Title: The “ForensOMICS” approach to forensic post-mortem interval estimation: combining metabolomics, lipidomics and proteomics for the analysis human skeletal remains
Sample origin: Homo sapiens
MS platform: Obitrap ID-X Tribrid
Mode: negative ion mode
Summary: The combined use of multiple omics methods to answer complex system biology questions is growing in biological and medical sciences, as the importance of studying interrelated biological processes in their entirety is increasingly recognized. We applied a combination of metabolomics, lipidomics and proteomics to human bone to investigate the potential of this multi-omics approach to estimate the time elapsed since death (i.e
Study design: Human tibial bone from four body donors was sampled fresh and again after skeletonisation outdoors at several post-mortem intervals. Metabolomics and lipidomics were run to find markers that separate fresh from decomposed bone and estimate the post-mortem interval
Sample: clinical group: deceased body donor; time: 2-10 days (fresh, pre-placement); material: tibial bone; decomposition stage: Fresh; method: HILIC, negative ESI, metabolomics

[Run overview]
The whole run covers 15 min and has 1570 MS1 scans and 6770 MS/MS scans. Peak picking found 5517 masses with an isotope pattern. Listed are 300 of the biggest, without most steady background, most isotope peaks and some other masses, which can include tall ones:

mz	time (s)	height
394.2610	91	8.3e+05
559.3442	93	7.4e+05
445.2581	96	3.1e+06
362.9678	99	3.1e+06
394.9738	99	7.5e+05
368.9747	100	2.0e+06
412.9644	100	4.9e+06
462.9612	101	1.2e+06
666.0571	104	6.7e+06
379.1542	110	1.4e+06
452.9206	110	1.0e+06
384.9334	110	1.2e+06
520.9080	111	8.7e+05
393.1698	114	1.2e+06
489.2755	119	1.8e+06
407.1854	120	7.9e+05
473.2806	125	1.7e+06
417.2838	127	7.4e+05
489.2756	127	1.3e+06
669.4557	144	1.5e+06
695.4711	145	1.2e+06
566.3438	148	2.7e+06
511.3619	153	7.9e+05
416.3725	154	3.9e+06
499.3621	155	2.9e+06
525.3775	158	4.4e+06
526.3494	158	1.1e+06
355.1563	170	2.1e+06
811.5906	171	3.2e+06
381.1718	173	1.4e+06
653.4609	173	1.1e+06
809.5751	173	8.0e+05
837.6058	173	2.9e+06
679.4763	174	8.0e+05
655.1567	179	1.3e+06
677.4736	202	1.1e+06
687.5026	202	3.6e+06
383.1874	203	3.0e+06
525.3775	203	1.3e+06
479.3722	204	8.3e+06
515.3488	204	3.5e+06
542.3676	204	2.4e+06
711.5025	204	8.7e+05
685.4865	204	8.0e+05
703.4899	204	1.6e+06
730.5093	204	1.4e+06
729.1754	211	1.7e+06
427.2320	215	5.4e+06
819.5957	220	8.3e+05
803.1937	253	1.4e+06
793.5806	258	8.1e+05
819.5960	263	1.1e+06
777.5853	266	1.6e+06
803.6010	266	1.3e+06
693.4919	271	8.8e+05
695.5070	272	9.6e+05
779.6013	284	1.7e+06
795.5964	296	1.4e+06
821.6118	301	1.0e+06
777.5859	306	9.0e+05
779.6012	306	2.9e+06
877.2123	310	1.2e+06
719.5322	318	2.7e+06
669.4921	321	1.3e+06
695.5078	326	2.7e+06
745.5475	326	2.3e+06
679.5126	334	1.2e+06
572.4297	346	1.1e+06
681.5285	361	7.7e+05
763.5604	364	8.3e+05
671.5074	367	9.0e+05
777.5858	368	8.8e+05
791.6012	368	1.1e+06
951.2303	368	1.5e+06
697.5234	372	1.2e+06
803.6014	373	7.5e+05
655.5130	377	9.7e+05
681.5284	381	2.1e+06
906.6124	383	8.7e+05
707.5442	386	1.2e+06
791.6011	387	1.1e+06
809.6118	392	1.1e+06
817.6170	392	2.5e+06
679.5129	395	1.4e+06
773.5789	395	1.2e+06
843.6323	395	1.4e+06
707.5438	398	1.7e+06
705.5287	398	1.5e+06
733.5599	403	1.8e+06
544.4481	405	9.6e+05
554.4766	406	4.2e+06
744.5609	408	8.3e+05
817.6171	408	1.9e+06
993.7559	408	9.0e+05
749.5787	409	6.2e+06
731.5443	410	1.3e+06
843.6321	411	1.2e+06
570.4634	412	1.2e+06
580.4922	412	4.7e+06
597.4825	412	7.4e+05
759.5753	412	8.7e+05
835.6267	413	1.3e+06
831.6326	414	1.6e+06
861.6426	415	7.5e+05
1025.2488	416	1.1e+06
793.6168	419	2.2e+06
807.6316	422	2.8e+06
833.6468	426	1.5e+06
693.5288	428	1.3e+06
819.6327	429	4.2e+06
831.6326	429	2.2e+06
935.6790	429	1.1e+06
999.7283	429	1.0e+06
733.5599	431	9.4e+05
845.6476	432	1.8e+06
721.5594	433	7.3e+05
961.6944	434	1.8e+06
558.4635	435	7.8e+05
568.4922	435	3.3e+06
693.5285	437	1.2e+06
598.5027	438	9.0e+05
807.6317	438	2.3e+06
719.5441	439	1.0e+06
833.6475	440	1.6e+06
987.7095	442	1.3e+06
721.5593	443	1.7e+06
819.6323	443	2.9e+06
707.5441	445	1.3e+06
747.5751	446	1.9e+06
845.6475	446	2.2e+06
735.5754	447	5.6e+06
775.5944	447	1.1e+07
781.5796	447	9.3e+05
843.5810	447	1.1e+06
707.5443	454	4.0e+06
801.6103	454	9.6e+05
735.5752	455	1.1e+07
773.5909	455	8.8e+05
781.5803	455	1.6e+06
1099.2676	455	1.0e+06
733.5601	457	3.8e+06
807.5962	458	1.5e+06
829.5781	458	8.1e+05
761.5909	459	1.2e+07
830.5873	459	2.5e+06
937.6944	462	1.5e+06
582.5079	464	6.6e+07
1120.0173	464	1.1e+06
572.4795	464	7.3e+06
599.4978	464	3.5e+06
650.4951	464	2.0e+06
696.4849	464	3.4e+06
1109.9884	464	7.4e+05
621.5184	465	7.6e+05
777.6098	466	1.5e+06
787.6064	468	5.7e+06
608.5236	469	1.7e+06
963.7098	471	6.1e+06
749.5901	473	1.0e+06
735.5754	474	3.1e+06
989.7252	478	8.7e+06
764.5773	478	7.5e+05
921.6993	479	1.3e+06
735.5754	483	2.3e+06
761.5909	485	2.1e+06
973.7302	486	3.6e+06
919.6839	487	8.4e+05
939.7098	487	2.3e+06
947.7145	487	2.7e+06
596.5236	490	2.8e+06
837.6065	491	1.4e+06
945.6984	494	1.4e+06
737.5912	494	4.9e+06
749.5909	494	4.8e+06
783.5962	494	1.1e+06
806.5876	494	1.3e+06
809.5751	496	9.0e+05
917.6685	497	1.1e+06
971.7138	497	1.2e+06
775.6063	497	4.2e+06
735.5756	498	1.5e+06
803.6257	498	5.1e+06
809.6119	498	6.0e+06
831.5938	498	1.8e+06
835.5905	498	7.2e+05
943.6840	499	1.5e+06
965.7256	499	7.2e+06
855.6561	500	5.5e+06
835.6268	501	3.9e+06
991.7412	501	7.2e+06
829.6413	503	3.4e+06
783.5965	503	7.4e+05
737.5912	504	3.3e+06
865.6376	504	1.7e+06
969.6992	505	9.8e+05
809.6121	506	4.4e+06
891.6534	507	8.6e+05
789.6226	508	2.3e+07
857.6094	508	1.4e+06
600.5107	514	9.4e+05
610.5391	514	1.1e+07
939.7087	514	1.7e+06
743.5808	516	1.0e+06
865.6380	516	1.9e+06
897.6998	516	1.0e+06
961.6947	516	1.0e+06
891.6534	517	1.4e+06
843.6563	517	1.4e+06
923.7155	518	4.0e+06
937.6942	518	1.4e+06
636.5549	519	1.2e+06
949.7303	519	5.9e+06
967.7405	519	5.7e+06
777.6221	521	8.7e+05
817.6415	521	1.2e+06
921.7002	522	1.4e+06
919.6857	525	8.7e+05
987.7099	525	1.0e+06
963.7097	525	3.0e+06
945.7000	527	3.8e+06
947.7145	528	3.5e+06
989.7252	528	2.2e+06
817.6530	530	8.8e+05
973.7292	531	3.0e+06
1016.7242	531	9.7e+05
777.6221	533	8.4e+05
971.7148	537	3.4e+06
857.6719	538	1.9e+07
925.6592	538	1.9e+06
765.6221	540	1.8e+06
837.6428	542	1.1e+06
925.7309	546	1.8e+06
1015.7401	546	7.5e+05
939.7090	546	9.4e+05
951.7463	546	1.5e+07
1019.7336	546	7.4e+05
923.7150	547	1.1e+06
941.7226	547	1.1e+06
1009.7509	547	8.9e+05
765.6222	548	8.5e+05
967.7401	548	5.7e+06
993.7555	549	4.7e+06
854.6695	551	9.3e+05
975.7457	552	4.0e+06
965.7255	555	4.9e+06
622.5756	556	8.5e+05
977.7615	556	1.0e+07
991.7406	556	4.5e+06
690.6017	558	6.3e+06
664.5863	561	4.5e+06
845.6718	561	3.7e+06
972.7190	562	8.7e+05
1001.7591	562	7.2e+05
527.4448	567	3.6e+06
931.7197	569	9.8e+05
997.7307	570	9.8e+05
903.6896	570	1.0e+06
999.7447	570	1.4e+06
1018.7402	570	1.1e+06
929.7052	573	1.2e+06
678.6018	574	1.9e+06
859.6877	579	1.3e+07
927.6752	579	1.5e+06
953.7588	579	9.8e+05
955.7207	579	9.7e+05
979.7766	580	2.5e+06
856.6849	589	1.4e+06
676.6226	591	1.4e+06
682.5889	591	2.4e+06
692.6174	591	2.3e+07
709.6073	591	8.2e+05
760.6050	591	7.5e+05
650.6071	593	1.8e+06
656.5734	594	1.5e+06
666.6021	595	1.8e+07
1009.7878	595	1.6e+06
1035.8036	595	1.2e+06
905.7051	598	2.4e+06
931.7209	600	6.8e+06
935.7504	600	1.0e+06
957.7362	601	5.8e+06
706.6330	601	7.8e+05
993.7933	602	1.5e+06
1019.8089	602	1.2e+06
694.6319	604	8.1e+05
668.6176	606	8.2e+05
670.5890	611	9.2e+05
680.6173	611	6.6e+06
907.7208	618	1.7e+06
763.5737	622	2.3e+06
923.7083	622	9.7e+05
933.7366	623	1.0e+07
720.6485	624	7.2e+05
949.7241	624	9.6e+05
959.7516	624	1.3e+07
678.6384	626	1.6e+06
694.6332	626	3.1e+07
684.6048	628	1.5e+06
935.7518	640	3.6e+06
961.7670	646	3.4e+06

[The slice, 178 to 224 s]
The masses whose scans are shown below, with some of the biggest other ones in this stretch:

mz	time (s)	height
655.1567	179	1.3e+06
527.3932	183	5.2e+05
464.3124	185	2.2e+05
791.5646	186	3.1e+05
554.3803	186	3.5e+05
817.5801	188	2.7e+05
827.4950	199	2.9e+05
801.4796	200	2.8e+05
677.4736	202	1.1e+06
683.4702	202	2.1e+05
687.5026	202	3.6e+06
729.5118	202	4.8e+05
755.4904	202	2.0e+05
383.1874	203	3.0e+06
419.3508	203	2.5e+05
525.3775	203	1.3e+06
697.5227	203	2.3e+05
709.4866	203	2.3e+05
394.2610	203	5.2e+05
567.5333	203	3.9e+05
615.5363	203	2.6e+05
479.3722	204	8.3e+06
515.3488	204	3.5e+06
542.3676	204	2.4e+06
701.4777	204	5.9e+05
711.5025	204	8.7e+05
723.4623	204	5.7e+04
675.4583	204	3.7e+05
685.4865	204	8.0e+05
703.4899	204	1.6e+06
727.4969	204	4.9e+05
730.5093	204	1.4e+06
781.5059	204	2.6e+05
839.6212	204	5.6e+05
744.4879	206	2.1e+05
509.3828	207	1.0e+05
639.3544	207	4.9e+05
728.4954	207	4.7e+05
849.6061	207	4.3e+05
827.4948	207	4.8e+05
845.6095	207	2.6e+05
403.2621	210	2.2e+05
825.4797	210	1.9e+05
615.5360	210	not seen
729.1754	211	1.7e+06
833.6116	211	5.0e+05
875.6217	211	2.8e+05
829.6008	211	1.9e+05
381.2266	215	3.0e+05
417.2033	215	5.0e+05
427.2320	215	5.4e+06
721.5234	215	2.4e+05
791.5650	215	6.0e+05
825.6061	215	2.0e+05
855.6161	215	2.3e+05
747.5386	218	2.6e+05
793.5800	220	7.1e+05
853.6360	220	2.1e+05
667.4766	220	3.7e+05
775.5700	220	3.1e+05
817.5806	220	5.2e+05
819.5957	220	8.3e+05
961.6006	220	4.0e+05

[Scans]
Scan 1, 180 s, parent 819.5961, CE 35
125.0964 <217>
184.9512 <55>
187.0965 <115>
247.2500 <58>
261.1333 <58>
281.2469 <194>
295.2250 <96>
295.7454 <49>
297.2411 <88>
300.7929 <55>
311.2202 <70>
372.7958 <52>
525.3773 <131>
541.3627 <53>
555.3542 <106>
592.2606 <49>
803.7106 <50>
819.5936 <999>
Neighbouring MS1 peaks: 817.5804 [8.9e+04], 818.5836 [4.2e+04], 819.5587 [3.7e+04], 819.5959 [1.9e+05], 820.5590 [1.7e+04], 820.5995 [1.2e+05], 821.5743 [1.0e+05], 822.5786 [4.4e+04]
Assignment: Ion formula probably C48H83O10-.
Assigned peaks: m/z 125.0964 C8H13O- | m/z 187.0965 C9H15O4- | m/z 261.1333 C12H21O6- | m/z 281.2469 C18H33O2- | m/z 295.2250 C18H31O3- | m/z 297.2411 C18H33O3- | m/z 311.2202 C18H31O4- | m/z 525.3773 C30H53O7- | m/z 555.3542 C30H51O9- | m/z 819.5936 C48H83O10- (precursor)

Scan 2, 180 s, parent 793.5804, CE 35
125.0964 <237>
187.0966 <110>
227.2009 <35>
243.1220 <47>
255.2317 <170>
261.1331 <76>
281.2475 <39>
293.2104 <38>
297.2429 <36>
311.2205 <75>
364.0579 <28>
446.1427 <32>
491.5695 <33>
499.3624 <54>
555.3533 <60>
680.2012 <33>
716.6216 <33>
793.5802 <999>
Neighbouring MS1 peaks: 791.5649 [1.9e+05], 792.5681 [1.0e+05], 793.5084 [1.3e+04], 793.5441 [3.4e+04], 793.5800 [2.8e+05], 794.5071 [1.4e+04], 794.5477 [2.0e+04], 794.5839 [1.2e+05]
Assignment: Ion formula probably C46H81O10-.
Assigned peaks: m/z 125.0964 C8H13O- | m/z 187.0966 C9H15O4- | m/z 227.2009 C14H27O2- | m/z 243.1220 C12H19O5- | m/z 255.2317 C16H31O2- | m/z 261.1331 C12H21O6- | m/z 281.2475 C18H33O2- | m/z 293.2104 C18H29O3- | m/z 297.2429 C18H33O3- | m/z 311.2205 C18H31O4- | m/z 499.3624 C28H51O7- | m/z 555.3533 C30H51O9- | m/z 793.5802 C46H81O10- (precursor)

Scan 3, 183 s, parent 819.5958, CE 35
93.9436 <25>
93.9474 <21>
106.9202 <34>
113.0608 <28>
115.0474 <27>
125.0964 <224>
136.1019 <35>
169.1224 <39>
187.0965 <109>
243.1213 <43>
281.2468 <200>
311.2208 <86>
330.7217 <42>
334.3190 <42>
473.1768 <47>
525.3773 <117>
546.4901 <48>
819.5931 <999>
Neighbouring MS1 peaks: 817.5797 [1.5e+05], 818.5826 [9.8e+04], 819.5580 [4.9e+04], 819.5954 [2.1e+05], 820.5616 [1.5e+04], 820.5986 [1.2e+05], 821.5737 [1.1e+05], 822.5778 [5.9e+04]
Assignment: Ion formula probably C48H83O10-.
Assigned peaks: m/z 113.0608 C6H9O2- | m/z 125.0964 C8H13O- | m/z 169.1224 C10H17O2- | m/z 187.0965 C9H15O4- | m/z 243.1213 C12H19O5- | m/z 281.2468 C18H33O2- | m/z 311.2208 C18H31O4- | m/z 525.3773 C30H53O7- | m/z 819.5931 C48H83O10- (precursor)

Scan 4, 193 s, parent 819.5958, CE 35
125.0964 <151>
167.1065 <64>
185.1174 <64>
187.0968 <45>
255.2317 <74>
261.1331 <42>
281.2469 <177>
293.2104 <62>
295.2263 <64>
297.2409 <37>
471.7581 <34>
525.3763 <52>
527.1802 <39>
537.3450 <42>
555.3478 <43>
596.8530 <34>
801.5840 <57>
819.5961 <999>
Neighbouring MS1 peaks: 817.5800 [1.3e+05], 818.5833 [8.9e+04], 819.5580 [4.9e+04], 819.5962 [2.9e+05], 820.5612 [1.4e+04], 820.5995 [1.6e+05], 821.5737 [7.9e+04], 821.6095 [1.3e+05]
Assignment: Ion formula probably C48H83O10-.
Assigned peaks: m/z 125.0964 C8H13O- | m/z 167.1065 C10H15O2- | m/z 185.1174 C10H17O3- | m/z 187.0968 C9H15O4- | m/z 255.2317 C16H31O2- | m/z 261.1331 C12H21O6- | m/z 281.2469 C18H33O2- | m/z 293.2104 C18H29O3- | m/z 295.2263 C18H31O3- | m/z 297.2409 C18H33O3- | m/z 525.3763 C30H53O7- | m/z 537.3450 C30H49O8- | m/z 555.3478 C30H51O9- | m/z 801.5840 C48H81O9- | m/z 819.5961 C48H83O10- (precursor)

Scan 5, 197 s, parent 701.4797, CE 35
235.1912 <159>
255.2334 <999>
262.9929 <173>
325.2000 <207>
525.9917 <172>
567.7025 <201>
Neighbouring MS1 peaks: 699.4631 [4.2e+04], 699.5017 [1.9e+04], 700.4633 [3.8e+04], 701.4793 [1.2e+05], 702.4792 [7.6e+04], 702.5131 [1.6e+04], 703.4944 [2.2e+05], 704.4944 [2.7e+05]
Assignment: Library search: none. Tentative formulas, best first: C38H70O9P-, score 0.15.

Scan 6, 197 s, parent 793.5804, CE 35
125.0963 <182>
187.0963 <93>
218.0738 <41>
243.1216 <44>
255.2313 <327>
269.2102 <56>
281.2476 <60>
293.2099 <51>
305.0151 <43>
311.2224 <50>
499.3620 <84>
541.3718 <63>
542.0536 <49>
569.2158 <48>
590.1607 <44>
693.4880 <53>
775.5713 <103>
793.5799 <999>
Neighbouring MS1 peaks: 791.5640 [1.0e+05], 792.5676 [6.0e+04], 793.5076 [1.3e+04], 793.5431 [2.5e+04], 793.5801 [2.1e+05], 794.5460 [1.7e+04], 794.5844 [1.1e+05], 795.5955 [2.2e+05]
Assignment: Ion formula probably C46H81O10-.
Assigned peaks: m/z 125.0963 C8H13O- | m/z 187.0963 C9H15O4- | m/z 243.1216 C12H19O5- | m/z 255.2313 C16H31O2- | m/z 269.2102 C16H29O3- | m/z 281.2476 C18H33O2- | m/z 293.2099 C18H29O3- | m/z 311.2224 C18H31O4- | m/z 499.3620 C28H51O7- | m/z 541.3718 C30H53O8- | m/z 693.4880 C40H69O9- | m/z 775.5713 C46H79O9- | m/z 793.5799 C46H81O10- (precursor)

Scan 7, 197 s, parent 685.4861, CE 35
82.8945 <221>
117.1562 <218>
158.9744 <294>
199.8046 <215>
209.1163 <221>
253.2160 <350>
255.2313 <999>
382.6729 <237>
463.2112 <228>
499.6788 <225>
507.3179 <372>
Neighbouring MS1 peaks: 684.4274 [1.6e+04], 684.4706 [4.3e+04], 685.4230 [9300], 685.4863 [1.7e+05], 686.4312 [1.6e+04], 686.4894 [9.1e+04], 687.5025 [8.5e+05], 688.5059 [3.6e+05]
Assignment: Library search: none. Tentative formulas, best first: C38H69O10-, score 0.50.

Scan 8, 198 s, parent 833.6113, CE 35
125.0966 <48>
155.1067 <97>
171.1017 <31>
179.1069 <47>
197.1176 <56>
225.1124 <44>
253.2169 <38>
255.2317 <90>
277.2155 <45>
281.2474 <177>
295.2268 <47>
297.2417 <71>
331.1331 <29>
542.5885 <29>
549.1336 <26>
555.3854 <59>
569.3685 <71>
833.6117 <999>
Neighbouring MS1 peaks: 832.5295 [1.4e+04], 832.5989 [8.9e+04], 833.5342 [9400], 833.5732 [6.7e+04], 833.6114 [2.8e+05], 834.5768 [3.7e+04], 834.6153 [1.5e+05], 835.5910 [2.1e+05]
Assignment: Ion formula probably C49H85O10-.
Assigned peaks: m/z 125.0966 C8H13O- | m/z 155.1067 C9H15O2- | m/z 171.1017 C9H15O3- | m/z 179.1069 C11H15O2- | m/z 197.1176 C11H17O3- | m/z 225.1124 C12H17O4- | m/z 253.2169 C16H29O2- | m/z 255.2317 C16H31O2- | m/z 277.2155 C18H29O2- | m/z 281.2474 C18H33O2- | m/z 295.2268 C18H31O3- | m/z 297.2417 C18H33O3- | m/z 331.1331 C22H19O3- | m/z 555.3854 C31H55O8- | m/z 569.3685 C31H53O9- | m/z 833.6117 C49H85O10- (precursor)

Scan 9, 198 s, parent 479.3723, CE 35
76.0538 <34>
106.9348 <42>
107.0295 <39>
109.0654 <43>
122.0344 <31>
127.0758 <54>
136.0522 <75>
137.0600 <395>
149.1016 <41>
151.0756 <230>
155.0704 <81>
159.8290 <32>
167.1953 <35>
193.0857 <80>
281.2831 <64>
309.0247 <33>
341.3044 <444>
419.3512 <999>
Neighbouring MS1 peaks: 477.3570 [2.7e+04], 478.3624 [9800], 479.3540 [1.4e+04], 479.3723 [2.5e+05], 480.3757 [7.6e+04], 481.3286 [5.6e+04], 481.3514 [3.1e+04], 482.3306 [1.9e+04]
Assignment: Ion formula probably C29H51O5-. (p = 0.81).
Assigned peaks: m/z 109.0654 C7H9O- | m/z 127.0758 C7H11O2- | m/z 137.0600 C8H9O2- | m/z 151.0756 C9H11O2- | m/z 155.0704 C8H11O3- | m/z 193.0857 C11H13O3- | m/z 281.2831 C19H37O- | m/z 341.3044 C21H41O3- | m/z 419.3512 C27H47O3-

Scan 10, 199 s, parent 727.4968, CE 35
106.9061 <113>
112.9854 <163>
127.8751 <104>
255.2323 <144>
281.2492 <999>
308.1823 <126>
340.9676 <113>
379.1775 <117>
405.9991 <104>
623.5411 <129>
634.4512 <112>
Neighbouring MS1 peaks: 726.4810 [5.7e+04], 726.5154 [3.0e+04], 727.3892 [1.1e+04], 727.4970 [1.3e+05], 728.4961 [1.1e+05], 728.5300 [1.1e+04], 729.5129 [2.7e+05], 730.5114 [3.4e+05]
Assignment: Ion formula probably C40H71O11-. This ion alone may not settle the call. (p = 0.51).
Assigned peaks: m/z 255.2323 C16H31O2- | m/z 281.2492 C18H33O2- | m/z 379.1775 C20H27O7-

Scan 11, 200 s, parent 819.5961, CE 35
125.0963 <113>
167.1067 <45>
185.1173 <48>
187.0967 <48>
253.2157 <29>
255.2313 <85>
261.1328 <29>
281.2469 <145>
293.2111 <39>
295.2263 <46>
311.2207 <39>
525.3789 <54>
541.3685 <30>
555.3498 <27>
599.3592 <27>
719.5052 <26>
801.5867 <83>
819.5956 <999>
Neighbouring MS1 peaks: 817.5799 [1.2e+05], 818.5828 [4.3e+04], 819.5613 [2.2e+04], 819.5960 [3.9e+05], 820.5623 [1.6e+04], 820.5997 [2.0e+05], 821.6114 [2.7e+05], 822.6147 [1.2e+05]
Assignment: Ion formula probably C48H83O10-.
Assigned peaks: m/z 125.0963 C8H13O- | m/z 167.1067 C10H15O2- | m/z 185.1173 C10H17O3- | m/z 187.0967 C9H15O4- | m/z 253.2157 C16H29O2- | m/z 255.2313 C16H31O2- | m/z 261.1328 C12H21O6- | m/z 281.2469 C18H33O2- | m/z 293.2111 C18H29O3- | m/z 295.2263 C18H31O3- | m/z 311.2207 C18H31O4- | m/z 525.3789 C30H53O7- | m/z 541.3685 C30H53O8- | m/z 555.3498 C30H51O9- | m/z 719.5052 C42H71O9- | m/z 801.5867 C48H81O9- | m/z 819.5956 C48H83O10- (precursor)

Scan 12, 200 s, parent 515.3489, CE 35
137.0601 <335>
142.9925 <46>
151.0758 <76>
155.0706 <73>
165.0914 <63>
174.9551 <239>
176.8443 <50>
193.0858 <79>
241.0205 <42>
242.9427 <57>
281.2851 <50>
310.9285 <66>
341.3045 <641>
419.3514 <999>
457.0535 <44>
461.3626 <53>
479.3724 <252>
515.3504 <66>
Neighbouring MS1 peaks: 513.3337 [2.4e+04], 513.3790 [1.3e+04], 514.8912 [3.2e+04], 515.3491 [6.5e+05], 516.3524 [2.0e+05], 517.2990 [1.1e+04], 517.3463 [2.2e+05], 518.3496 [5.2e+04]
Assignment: Comes out with scan 9, and together they fit one molecule, C29H52O5, as [M-H]- there and [M+Cl]- here. So this ion is probably C29H52ClO5-.
Assigned peaks: m/z 137.0601 C8H9O2- | m/z 151.0758 C9H11O2- | m/z 155.0706 C8H11O3- | m/z 165.0914 C10H13O2- | m/z 193.0858 C11H13O3- | m/z 281.2851 C19H37O- | m/z 341.3045 C21H41O3- | m/z 419.3514 C27H47O3- | m/z 461.3626 C29H49O4- | m/z 479.3724 C29H51O5- | m/z 515.3504 C29H52ClO5- (precursor)

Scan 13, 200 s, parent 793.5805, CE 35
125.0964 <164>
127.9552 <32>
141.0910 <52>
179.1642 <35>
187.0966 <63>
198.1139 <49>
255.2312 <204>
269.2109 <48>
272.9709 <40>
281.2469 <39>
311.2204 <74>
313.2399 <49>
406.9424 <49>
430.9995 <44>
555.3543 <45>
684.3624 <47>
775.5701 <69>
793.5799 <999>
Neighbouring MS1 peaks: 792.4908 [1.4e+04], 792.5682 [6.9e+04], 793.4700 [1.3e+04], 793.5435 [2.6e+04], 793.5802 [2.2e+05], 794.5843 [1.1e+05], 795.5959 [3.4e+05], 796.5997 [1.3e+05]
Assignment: Ion C46H81O10-, likely [M-H]- of C46H82O10; structure open. (p = 0.82). Class: Glycerolipids. This scan alone may not settle the call.
Assigned peaks: m/z 125.0964 C8H13O- | m/z 141.0910 C8H13O2- | m/z 187.0966 C9H15O4- | m/z 255.2312 C16H31O2- | m/z 269.2109 C16H29O3- | m/z 281.2469 C18H33O2- | m/z 311.2204 C18H31O4- | m/z 313.2399 C18H33O4- | m/z 555.3543 C30H51O9- | m/z 775.5701 C46H79O9- | m/z 793.5799 C46H81O10- (precursor)

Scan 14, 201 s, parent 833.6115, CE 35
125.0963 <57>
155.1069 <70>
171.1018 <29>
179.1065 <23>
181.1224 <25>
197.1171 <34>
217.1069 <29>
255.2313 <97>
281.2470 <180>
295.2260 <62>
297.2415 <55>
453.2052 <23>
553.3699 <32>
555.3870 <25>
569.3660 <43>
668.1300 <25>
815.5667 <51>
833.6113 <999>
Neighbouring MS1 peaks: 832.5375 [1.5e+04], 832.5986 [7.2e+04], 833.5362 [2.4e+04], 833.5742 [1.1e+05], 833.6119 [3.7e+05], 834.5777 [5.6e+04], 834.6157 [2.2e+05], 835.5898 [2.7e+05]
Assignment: Ion formula probably C49H85O10-.
Assigned peaks: m/z 125.0963 C8H13O- | m/z 155.1069 C9H15O2- | m/z 171.1018 C9H15O3- | m/z 179.1065 C11H15O2- | m/z 181.1224 C11H17O2- | m/z 197.1171 C11H17O3- | m/z 217.1069 C10H17O5- | m/z 255.2313 C16H31O2- | m/z 281.2470 C18H33O2- | m/z 295.2260 C18H31O3- | m/z 297.2415 C18H33O3- | m/z 553.3699 C31H53O8- | m/z 555.3870 C31H55O8- | m/z 569.3660 C31H53O9- | m/z 833.6113 C49H85O10- (precursor)

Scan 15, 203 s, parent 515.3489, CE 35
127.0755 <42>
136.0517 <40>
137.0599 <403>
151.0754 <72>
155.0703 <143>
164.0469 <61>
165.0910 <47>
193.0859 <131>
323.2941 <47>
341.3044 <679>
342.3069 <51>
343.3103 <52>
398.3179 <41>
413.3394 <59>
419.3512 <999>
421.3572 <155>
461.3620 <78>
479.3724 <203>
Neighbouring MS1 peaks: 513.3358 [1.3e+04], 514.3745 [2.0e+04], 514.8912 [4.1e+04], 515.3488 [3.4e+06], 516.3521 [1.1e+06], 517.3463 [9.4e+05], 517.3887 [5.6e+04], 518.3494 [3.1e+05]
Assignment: Elutes with scan 9, and the two masses fit one molecule, C29H52O5, as [M-H]- there and [M+Cl]- here. The ion is then C29H52ClO5-.
Assigned peaks: m/z 127.0755 C7H11O2- | m/z 137.0599 C8H9O2- | m/z 151.0754 C9H11O2- | m/z 155.0703 C8H11O3- | m/z 165.0910 C10H13O2- | m/z 193.0859 C11H13O3- | m/z 323.2941 C21H39O2- | m/z 341.3044 C21H41O3- | m/z 413.3394 C28H45O2- | m/z 419.3512 C27H47O3- | m/z 461.3620 C29H49O4- | m/z 479.3724 C29H51O5-

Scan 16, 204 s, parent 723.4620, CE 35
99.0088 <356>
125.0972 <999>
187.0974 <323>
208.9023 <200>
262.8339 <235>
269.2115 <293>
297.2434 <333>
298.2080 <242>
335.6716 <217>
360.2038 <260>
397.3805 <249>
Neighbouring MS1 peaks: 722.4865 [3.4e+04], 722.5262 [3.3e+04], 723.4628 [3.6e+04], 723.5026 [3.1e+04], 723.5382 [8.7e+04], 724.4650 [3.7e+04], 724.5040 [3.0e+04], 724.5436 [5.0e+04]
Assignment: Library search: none. No confident formula. The spectrum may be mixed.

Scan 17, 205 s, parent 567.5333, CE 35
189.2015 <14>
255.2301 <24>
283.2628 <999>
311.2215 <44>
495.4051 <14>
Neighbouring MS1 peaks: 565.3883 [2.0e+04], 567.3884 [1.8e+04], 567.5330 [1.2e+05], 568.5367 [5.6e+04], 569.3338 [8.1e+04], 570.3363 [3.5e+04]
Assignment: Composition C36H71O4-; not identified further. (p = 0.98).
Assigned peaks: m/z 283.2628 C18H35O2-

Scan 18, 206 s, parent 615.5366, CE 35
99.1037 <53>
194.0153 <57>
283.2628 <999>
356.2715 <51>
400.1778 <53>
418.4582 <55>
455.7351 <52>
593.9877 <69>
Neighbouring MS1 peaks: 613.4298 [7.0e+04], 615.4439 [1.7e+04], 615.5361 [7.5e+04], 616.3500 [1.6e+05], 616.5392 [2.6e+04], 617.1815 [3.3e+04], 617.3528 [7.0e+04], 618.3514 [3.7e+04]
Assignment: Composition C40H71O4-; not identified further. This scan alone may not settle the call. (p = 0.92).
Assigned peaks: m/z 283.2628 C18H35O2-

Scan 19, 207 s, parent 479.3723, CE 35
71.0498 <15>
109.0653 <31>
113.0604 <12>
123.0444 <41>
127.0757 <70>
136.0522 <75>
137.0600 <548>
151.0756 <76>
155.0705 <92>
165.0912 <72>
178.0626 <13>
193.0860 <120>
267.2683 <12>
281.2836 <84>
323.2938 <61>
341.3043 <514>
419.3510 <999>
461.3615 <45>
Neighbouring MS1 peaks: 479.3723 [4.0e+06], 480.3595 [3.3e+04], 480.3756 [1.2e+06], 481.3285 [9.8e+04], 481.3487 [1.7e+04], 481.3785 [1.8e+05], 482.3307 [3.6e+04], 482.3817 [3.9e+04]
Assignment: Ion formula probably C29H51O5-. (p = 0.81).
Assigned peaks: m/z 123.0444 C7H7O2- | m/z 127.0757 C7H11O2- | m/z 137.0600 C8H9O2- | m/z 151.0756 C9H11O2- | m/z 155.0705 C8H11O3- | m/z 165.0912 C10H13O2- | m/z 193.0860 C11H13O3- | m/z 281.2836 C19H37O- | m/z 323.2938 C21H39O2- | m/z 341.3043 C21H41O3- | m/z 419.3510 C27H47O3- | m/z 461.3615 C29H49O4-

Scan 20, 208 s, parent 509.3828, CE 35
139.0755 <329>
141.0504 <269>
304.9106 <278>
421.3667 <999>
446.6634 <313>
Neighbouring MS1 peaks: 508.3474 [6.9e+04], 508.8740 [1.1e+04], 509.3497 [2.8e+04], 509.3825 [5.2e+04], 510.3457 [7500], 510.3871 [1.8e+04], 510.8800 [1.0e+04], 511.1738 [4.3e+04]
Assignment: Composition C30H53O6-; not identified further. This scan alone may not settle the call. (p = 0.94).
Assigned peaks: m/z 139.0755 C8H11O2- | m/z 421.3667 C27H49O3-

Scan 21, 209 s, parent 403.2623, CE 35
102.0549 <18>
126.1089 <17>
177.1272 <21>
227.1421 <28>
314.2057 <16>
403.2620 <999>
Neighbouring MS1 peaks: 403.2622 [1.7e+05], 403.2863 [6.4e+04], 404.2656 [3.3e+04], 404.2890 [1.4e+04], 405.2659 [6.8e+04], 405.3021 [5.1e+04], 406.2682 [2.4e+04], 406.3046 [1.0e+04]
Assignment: Ion C28H35O2-, likely [M-H]- of C28H36O2; structure open. This scan alone may not settle the call. (p = 0.92).
Assigned peaks: m/z 177.1272 C12H17O- | m/z 227.1421 C16H19O- | m/z 403.2620 C28H35O2- (precursor)

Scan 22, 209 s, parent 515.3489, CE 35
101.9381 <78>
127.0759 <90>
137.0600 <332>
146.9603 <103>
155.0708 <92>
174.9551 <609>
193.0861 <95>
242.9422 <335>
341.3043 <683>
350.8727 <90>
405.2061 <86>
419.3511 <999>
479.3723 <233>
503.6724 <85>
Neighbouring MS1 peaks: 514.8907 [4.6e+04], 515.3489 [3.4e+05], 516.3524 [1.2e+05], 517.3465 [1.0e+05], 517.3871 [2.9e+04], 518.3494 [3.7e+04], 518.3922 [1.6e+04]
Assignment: Comes out with scan 9, and together they fit one molecule, C29H52O5, as [M-H]- there and [M+Cl]- here. So this ion is probably C29H52ClO5-.
Assigned peaks: m/z 127.0759 C7H11O2- | m/z 137.0600 C8H9O2- | m/z 155.0708 C8H11O3- | m/z 193.0861 C11H13O3- | m/z 341.3043 C21H41O3- | m/z 419.3511 C27H47O3- | m/z 479.3723 C29H51O5-

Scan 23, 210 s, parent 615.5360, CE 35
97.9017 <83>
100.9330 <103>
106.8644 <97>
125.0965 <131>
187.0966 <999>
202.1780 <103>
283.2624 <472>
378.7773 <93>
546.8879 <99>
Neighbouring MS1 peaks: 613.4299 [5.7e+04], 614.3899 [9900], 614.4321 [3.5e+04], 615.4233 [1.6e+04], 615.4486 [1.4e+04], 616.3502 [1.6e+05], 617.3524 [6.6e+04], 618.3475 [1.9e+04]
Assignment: Ion formula probably C40H71O4-. This scan alone may not settle the call. (p = 0.82).
Assigned peaks: m/z 125.0965 C8H13O- | m/z 187.0966 C9H15O4- | m/z 283.2624 C18H35O2-

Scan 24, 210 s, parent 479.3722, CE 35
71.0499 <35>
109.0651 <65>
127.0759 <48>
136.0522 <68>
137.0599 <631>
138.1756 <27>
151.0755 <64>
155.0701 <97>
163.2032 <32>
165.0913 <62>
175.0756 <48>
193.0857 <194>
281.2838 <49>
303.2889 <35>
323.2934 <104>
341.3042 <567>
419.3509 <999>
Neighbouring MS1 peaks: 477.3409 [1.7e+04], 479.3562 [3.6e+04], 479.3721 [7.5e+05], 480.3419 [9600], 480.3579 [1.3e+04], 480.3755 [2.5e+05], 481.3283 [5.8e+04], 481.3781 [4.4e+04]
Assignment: Ion formula probably C29H51O5-. (p = 0.81).
Assigned peaks: m/z 109.0651 C7H9O- | m/z 127.0759 C7H11O2- | m/z 137.0599 C8H9O2- | m/z 151.0755 C9H11O2- | m/z 155.0701 C8H11O3- | m/z 165.0913 C10H13O2- | m/z 175.0756 C11H11O2- | m/z 193.0857 C11H13O3- | m/z 281.2838 C19H37O- | m/z 323.2934 C21H39O2- | m/z 341.3042 C21H41O3- | m/z 419.3509 C27H47O3-

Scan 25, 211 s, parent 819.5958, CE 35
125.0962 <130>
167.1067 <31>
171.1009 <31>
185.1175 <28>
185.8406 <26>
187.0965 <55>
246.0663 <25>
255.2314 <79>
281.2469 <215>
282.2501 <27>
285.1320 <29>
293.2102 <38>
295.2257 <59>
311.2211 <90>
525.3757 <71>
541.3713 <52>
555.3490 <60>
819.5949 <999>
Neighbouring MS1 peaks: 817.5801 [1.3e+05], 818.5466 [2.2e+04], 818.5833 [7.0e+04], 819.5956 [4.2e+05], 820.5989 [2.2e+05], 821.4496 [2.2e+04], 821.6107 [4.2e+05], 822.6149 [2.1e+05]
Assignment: Ion formula probably C48H83O10-.
Assigned peaks: m/z 125.0962 C8H13O- | m/z 167.1067 C10H15O2- | m/z 171.1009 C9H15O3- | m/z 185.1175 C10H17O3- | m/z 187.0965 C9H15O4- | m/z 255.2314 C16H31O2- | m/z 281.2469 C18H33O2- | m/z 285.1320 C14H21O6- | m/z 293.2102 C18H29O3- | m/z 295.2257 C18H31O3- | m/z 311.2211 C18H31O4- | m/z 525.3757 C30H53O7- | m/z 541.3713 C30H53O8- | m/z 555.3490 C30H51O9- | m/z 819.5949 C48H83O10- (precursor)

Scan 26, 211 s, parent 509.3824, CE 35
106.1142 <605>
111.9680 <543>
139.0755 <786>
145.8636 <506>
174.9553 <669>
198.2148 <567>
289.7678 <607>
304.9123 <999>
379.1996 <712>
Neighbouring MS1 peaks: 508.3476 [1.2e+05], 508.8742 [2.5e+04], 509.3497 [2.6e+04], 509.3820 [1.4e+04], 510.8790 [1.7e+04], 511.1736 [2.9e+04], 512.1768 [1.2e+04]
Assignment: Composition C30H53O6-; not identified further. This scan alone may not settle the call. Much of the strong signal is not assigned to this ion. The spectrum may be mixed.

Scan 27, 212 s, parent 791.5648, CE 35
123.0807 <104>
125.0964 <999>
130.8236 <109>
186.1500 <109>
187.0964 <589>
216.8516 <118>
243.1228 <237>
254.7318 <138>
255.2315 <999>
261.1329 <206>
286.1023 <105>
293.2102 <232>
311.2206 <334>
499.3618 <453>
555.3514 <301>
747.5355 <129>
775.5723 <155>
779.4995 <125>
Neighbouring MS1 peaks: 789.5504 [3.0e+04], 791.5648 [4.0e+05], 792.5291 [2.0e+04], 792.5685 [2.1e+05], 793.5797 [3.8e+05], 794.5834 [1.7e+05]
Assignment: Ion formula probably C46H79O10-.
Assigned peaks: m/z 123.0807 C8H11O- | m/z 125.0964 C8H13O- | m/z 187.0964 C9H15O4- | m/z 243.1228 C12H19O5- | m/z 255.2315 C16H31O2- | m/z 261.1329 C12H21O6- | m/z 293.2102 C18H29O3- | m/z 311.2206 C18H31O4- | m/z 499.3618 C28H51O7- | m/z 555.3514 C30H51O9- | m/z 747.5355 C44H75O9-

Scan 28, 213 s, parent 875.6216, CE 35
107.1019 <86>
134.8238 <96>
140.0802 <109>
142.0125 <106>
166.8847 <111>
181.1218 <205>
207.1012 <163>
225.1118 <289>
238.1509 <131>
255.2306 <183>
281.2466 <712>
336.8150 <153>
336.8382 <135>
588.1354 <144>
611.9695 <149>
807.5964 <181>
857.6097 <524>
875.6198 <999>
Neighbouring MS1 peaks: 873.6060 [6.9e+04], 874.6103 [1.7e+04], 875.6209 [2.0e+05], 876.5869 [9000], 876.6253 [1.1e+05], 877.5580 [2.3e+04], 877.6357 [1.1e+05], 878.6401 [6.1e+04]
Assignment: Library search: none. No confident formula. Precursor loses H2O to 857.6097.

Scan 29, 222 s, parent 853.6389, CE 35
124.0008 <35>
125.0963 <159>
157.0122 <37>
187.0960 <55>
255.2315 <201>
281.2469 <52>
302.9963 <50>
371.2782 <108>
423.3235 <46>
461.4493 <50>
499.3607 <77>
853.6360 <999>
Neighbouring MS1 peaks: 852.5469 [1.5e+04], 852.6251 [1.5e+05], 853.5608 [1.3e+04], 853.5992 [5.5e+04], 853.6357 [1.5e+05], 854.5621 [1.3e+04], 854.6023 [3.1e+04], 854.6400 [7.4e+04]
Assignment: Ion formula probably C49H89O11-. This ion alone may not settle the call. (p = 0.77).
Assigned peaks: m/z 125.0963 C8H13O- | m/z 157.0122 C6H5O5- | m/z 187.0960 C9H15O4- | m/z 255.2315 C16H31O2- | m/z 281.2469 C18H33O2- | m/z 371.2782 C21H39O5- | m/z 423.3235 C29H43O2- | m/z 499.3607 C28H51O7- | m/z 853.6360 C49H89O11- (precursor)

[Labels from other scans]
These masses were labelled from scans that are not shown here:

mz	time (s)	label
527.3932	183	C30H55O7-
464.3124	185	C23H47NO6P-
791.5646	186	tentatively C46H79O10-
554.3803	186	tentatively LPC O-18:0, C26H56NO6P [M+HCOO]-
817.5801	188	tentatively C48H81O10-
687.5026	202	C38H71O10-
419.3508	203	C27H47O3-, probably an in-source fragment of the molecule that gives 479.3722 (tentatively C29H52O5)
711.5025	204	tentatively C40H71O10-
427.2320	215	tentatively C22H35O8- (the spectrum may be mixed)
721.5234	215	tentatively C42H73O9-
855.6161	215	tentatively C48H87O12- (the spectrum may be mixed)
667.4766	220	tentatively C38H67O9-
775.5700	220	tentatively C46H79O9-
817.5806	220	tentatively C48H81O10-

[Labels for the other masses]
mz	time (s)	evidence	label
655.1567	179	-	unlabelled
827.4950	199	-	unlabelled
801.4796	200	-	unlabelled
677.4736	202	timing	probably [M+Cl]- of the molecule that gives 687.5026 (C37H70O8)
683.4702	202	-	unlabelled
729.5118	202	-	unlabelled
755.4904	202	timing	probably [M+HCOO+HCOONa]- of the molecule that gives 687.5026 (C37H70O8)
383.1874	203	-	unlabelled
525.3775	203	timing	probably [M+HCOO]- of the molecule that gives 479.3722 (tentatively C29H52O5)
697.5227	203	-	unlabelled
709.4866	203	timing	probably [M-H+HCOONa]- of the molecule that gives 687.5026 (C37H70O8)
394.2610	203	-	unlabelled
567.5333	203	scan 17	C36H71O4-
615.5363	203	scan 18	probably C40H71O4-
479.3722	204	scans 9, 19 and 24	tentatively C29H51O5-, which with 525.3775, 515.3488, 542.3676 and 419.3508 fits [M-H]- of C29H52O5
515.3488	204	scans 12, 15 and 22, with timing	probably [M+Cl]- of the molecule that gives 479.3722 (tentatively C29H52O5)
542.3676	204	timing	probably [M+NO3]- of the molecule that gives 479.3722 (tentatively C29H52O5)
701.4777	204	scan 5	unlabelled
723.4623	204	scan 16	unlabelled
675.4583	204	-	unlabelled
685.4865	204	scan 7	unlabelled
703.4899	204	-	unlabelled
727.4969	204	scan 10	tentatively C40H71O11-
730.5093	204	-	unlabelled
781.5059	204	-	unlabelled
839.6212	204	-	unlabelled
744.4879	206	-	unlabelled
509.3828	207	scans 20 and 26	probably C30H53O6-
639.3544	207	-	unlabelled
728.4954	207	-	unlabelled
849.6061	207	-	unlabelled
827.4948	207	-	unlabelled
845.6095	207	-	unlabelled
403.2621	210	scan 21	probably C28H36O2 [M-H]-
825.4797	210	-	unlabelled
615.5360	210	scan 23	tentatively C40H71O4- (not in the survey scan, so doubtful)
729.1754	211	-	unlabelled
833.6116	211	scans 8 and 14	tentatively C49H85O10-
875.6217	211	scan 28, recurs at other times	unlabelled (perhaps background, or a peak's tail)
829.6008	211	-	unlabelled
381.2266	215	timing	probably [M-H]- of the molecule that gives 427.2320 (tentatively C21H34O6)
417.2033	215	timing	probably [M+Cl]- of the molecule that gives 427.2320 (tentatively C21H34O6)
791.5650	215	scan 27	tentatively C46H79O10-
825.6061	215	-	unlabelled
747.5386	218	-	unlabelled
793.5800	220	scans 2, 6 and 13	probably C46H82O10 [M-H]-
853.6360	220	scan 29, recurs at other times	tentatively C49H89O11- (perhaps background, or a peak's tail)
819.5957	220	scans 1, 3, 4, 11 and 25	tentatively C48H83O10-
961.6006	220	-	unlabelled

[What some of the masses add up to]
- At 202 s, 4 masses probably come from one molecule, C37H70O8: 687.5026 [M+HCOO]-, 677.4736 [M+Cl]-, 709.4866 [M-H+HCOONa]- and 755.4904 [M+HCOO+HCOONa]-.
- At 204 s, 5 masses probably come from one molecule, C29H52O5: 479.3722 [M-H]-, 525.3775 [M+HCOO]-, 515.3488 [M+Cl]-, 542.3676 [M+NO3]- and 419.3508 fragment.
- At 215 s, 3 masses probably come from one molecule, C21H34O6: 427.2320 [M+HCOO]-, 381.2266 [M-H]- and 417.2033 [M+Cl]-.